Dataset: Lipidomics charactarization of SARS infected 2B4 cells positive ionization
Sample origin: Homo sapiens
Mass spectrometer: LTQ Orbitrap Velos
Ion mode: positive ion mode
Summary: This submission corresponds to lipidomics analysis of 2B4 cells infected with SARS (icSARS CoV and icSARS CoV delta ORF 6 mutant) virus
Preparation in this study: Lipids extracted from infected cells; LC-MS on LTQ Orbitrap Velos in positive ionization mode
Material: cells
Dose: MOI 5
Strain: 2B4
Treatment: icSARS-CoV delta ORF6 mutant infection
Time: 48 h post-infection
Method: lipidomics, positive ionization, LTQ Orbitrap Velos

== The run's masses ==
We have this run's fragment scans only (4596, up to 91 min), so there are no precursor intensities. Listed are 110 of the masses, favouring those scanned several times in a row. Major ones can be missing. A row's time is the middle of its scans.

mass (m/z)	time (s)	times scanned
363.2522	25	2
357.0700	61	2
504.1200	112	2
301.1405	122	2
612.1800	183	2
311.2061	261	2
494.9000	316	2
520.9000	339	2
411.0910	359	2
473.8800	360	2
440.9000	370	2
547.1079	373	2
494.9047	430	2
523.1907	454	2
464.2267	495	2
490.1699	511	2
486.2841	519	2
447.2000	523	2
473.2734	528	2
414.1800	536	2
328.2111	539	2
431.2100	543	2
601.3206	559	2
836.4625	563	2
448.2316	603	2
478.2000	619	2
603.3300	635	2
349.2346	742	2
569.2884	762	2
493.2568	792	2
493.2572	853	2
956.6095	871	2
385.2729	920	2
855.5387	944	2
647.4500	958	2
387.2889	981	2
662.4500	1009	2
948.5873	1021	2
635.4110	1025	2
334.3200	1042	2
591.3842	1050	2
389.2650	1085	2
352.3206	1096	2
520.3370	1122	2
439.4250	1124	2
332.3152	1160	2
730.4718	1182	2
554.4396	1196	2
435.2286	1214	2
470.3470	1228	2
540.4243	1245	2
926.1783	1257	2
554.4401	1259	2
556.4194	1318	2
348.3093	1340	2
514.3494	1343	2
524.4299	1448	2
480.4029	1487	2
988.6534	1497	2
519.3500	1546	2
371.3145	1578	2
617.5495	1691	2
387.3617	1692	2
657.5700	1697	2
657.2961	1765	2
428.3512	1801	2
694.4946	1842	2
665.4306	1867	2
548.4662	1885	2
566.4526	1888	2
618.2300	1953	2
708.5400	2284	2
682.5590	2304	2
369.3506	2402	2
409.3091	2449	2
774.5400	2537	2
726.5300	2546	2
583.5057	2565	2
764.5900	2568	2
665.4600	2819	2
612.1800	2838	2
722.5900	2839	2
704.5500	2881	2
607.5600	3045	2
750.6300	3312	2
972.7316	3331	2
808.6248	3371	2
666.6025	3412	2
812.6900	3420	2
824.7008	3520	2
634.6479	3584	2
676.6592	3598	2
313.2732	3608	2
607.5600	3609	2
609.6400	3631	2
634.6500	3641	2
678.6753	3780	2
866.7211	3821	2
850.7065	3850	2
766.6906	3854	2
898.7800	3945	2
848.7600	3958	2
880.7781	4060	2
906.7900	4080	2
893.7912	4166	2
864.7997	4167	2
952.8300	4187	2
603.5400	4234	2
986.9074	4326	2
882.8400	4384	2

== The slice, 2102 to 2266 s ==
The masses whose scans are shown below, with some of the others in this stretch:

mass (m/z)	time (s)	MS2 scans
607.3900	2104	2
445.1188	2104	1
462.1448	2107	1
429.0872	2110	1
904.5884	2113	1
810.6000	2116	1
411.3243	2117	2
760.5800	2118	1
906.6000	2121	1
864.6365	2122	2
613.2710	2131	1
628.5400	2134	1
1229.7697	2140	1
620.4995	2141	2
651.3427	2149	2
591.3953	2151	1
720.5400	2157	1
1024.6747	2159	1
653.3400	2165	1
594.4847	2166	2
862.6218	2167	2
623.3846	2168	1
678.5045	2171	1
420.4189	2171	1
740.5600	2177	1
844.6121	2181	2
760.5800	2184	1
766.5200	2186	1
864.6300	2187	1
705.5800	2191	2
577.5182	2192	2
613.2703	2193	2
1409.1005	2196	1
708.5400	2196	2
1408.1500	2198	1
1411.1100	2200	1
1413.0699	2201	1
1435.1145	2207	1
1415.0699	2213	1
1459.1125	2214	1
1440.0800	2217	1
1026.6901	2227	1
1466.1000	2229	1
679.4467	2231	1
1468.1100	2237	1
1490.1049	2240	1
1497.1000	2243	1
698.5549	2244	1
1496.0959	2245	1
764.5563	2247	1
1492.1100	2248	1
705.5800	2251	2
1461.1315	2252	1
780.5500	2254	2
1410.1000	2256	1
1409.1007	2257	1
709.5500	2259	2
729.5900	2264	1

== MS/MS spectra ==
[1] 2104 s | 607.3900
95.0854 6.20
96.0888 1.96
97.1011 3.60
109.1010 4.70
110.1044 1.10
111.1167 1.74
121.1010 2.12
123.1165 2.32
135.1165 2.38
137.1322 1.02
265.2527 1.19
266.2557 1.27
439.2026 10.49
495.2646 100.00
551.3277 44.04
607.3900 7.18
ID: C38H56O4P+; most likely C38H55O4P as [M+H]+. No structure assigned. Estimated probability 0.81.
Chance of each structure for C38H55O4P [M+H]+: CC(C)(C)c1ccc(OP(=O)(Oc2ccc(C(C)(C)C)cc2C(C)(C)C)Oc2ccc(C(C)(C)C)cc2C(C)(C)C)cc1 (in silico) (15%); (2-tert-butylphenyl) bis(2,4-ditert-butylphenyl) phosphate, CC(C)(C)c1ccc(OP(=O)(Oc2ccccc2C(C)(C)C)Oc2ccc(C(C)(C)C)cc2C(C)(C)C)c(C(C)(C)C)c1 (6%); not listed (79%)
Peak assignments: 95.0854 = C7H11+; 109.1010 = C8H13+; 439.2026 = C26H32O4P+; 495.2646 = C30H40O4P+; 551.3277 = C34H48O4P+; 607.3900 = C38H56O4P+ precursor

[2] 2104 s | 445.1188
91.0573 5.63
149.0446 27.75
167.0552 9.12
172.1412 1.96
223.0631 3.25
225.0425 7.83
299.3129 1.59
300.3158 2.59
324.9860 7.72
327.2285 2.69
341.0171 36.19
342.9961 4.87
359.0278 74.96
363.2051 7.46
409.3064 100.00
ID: Likely siloxane background ion. Estimated probability 0.95.

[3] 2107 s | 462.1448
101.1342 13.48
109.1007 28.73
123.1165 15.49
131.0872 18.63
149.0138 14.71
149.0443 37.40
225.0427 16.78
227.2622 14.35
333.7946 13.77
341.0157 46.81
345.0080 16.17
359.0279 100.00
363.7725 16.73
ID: Low-mass fragments fit 123.1165 C9H15+, 109.1007 C8H13+.

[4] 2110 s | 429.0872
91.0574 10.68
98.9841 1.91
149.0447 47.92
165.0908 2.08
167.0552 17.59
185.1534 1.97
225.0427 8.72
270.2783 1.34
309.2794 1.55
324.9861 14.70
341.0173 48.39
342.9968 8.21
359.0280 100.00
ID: Likely siloxane background ion. Estimated probability 0.95.

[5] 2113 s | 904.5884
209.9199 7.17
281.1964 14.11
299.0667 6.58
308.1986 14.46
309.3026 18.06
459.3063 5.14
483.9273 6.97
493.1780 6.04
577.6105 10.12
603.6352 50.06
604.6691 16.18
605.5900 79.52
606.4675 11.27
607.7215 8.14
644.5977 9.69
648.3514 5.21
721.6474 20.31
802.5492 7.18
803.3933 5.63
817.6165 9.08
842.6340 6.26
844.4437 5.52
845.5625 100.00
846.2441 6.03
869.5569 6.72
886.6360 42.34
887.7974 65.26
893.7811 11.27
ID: Best ion formula, uncertain: C47H87NO13P+. This scan alone may not settle the call.

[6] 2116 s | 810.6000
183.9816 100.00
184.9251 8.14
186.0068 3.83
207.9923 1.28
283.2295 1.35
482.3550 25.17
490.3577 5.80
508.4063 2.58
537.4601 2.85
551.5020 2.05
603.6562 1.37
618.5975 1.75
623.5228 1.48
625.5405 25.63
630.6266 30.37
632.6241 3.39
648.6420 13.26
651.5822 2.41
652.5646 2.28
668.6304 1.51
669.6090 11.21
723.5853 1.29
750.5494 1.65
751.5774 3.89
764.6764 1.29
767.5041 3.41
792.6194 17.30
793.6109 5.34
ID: Best ion formula, uncertain: C46H85NO8P+. This scan alone may not settle the call. Much of the strong signal is not assigned to this ion.

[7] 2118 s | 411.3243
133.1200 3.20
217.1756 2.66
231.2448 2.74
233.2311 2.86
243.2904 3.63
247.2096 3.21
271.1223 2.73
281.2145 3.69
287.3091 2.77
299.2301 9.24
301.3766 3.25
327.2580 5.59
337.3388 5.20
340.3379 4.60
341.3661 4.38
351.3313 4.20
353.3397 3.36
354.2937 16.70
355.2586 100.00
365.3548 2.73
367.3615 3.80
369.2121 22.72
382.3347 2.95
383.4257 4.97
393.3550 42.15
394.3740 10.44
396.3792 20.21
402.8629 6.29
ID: Best ion formula, uncertain: C28H43O2+. This scan alone may not settle the call.

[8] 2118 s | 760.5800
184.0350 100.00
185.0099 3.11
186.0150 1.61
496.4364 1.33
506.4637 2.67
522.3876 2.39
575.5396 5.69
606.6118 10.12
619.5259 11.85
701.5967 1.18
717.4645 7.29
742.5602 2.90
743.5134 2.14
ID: Best ion formula, uncertain: C42H83NO8P+. This scan alone may not settle the call.

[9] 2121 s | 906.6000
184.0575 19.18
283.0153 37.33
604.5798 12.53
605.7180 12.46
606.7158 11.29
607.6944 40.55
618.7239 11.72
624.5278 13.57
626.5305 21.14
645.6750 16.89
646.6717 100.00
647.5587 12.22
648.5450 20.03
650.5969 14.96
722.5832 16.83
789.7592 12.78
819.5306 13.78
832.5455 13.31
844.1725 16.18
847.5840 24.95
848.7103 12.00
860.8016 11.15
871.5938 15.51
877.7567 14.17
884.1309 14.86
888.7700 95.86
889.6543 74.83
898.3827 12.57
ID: Best ion formula, uncertain: C47H87NO13P+. The selected precursor is its M+2 isotope peak.

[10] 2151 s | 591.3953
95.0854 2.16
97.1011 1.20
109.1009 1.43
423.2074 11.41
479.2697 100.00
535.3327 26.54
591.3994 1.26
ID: C38H56O3P+; most likely C38H55O3P as [M+H]+. No structure assigned. Estimated probability 0.82. Class: Benzene and substituted derivatives.
Chance of each structure for C38H55O3P [M+H]+: (4-tert-butylphenyl) bis(2,4-ditert-butylphenyl) phosphite, CC(C)(C)c1ccc(OP(Oc2ccc(C(C)(C)C)cc2C(C)(C)C)Oc2ccc(C(C)(C)C)cc2C(C)(C)C)cc1 (12%); not listed (88%)
Peak assignments: 423.2074 = C26H32O3P+; 479.2697 = C30H40O3P+; 535.3327 = C34H48O3P+; 591.3994 = C38H56O3P+ precursor

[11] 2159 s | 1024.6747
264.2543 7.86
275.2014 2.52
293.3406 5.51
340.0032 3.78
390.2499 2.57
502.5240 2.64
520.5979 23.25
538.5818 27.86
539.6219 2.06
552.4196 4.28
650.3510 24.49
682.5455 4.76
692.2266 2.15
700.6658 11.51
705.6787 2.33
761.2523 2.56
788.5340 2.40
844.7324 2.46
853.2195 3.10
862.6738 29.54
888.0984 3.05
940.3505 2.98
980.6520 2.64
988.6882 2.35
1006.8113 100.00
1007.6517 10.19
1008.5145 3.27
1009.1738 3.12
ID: Best ion formula, uncertain: C52H98NO18+. This scan alone may not settle the call. Much of the strong signal is not assigned to this ion.

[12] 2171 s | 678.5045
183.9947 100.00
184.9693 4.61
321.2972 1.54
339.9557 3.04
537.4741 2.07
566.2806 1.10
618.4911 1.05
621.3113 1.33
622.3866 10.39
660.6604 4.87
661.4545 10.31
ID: Composition C36H73NO8P+; not identified further. This scan alone may not settle the call.

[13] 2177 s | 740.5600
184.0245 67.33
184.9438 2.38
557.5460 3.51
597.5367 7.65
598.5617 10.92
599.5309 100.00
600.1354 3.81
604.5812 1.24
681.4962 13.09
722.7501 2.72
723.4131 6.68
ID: Best ion formula, uncertain: C42H79NO7P+. Estimated probability 0.80. Class: Glycerophospholipids. This scan alone may not settle the call.
Peak assignments: 597.5367 = C37H74O3P+

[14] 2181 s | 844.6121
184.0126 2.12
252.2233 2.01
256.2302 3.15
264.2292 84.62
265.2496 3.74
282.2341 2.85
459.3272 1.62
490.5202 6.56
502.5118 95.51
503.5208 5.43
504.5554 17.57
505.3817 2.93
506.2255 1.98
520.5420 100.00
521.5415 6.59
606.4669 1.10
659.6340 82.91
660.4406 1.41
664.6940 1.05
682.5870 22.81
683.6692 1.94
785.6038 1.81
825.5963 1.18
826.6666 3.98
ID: Likely the lipid Hex2Cer 34:1;O2 (C46H87NO13, [M+H-H2O]+). This scan alone may not settle the call. Estimated probability 0.72.
Peak assignments: 520.5420 = C35H70NO+; 659.6340 = C44H83O3+; 682.5870 = C45H78O4+•

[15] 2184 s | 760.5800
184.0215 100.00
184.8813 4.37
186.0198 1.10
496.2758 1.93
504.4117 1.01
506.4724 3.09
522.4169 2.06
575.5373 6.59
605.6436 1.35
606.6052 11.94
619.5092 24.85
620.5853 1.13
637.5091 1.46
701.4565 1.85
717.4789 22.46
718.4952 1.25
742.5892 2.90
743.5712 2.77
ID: Best ion formula, uncertain: C42H83NO8P+. This scan alone may not settle the call.

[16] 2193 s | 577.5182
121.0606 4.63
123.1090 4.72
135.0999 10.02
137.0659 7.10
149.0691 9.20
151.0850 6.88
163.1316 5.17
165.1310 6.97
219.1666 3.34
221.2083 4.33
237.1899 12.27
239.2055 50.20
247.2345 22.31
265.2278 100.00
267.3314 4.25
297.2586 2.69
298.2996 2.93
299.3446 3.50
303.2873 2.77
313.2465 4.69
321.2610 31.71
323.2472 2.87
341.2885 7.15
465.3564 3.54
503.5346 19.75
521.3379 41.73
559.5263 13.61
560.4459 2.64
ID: Composition C37H69O4+; not identified further. This scan alone may not settle the call. Much of the strong signal is not assigned to this ion.

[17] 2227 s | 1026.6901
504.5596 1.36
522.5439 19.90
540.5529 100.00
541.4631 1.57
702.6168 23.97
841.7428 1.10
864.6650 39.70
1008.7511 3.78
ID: Best ion formula, uncertain: C52H100NO18+. This scan alone may not settle the call. Much of the strong signal is not assigned to this ion.

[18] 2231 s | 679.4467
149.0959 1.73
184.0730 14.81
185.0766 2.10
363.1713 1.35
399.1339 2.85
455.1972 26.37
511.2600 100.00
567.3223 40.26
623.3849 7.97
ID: C42H64O5P+; most likely C42H63O5P as [M+H]+. No structure assigned. Estimated probability 0.81. Class: Organic phosphoric acids and derivatives.
Peak assignments: 455.1972 = C26H32O5P+; 511.2600 = C30H40O5P+; 567.3223 = C34H48O5P+; 623.3849 = C38H56O5P+

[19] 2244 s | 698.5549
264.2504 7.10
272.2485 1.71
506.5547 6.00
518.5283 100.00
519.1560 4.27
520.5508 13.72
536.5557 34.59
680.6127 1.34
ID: C40H76NO8+; most likely C40H75NO8 as [M+H]+. No structure assigned. Estimated probability 0.81. Class: Sphingolipids. This scan alone may not settle the call.
Peak assignments: 518.5283 = C35H68NO+

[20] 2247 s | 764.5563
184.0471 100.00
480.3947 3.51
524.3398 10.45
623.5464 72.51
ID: Best ion formula, uncertain: C44H79NO7P+. Much of the strong signal is not assigned to this ion.

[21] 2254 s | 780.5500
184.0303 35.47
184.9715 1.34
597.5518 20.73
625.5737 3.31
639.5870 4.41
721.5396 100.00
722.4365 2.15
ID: C44H79NO8P+; most likely C44H78NO8P as [M+H]+. No structure assigned. This scan alone may not settle the call. Estimated probability 0.71.
Peak assignments: 721.5396 = C42H76NO6P+•

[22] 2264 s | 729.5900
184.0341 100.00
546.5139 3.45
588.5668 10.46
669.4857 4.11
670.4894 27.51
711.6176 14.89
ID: Best ion formula, uncertain: C41H82N2O6P+. This scan alone may not settle the call. Much of the strong signal is not assigned to this ion.

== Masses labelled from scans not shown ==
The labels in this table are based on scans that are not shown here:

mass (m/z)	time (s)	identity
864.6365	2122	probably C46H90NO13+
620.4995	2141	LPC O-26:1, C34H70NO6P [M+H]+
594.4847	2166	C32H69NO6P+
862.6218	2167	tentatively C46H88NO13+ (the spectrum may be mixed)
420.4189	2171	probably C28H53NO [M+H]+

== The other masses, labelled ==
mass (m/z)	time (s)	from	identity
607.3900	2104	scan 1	probably C38H55O4P [M+H]+
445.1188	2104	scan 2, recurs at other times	probably a siloxane background ion (perhaps background, or a peak's tail)
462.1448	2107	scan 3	unlabelled
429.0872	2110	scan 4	probably a siloxane background ion
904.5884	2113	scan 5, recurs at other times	tentatively C47H87NO13P+ (perhaps background, or a peak's tail)
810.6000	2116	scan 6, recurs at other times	tentatively C46H85NO8P+ (the spectrum may be mixed) (perhaps background, or a peak's tail)
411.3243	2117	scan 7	tentatively C28H43O2+
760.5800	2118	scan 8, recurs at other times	tentatively C42H83NO8P+ (perhaps background, or a peak's tail)
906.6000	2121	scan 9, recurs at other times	perhaps an isotope peak of C47H87NO13P+ (perhaps background, or a peak's tail)
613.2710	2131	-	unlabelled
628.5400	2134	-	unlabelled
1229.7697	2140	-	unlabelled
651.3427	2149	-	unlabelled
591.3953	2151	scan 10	probably C38H55O3P [M+H]+
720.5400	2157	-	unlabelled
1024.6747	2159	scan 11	tentatively C52H98NO18+ (the spectrum may be mixed)
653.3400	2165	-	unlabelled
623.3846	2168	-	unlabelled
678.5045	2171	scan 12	probably C36H73NO8P+
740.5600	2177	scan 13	tentatively C42H79NO7P+
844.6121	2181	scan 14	likely Hex2Cer 34:1;O2, C46H87NO13 [M+H-H2O]+
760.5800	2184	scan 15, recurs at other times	tentatively C42H83NO8P+ (perhaps background, or a peak's tail)
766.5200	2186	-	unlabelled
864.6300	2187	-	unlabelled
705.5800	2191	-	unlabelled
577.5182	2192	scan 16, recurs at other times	probably C37H69O4+ (the spectrum may be mixed) (perhaps background, or a peak's tail)
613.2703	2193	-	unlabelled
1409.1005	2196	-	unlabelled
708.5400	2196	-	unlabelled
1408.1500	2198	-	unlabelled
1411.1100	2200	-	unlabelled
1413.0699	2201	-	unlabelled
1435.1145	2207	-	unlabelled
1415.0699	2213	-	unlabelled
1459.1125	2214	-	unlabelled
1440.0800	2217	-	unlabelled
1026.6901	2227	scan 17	tentatively C52H100NO18+ (the spectrum may be mixed)
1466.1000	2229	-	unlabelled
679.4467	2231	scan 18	probably C42H63O5P [M+H]+
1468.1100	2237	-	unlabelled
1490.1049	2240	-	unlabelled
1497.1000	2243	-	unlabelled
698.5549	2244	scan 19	probably C40H75NO8 [M+H]+
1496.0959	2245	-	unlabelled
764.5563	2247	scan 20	tentatively C44H79NO7P+ (the spectrum may be mixed)
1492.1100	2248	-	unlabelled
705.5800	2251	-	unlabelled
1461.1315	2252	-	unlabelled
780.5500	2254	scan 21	probably C44H78NO8P [M+H]+
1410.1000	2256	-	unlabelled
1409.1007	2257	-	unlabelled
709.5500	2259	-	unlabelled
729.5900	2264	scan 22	tentatively C41H82N2O6P+ (the spectrum may be mixed)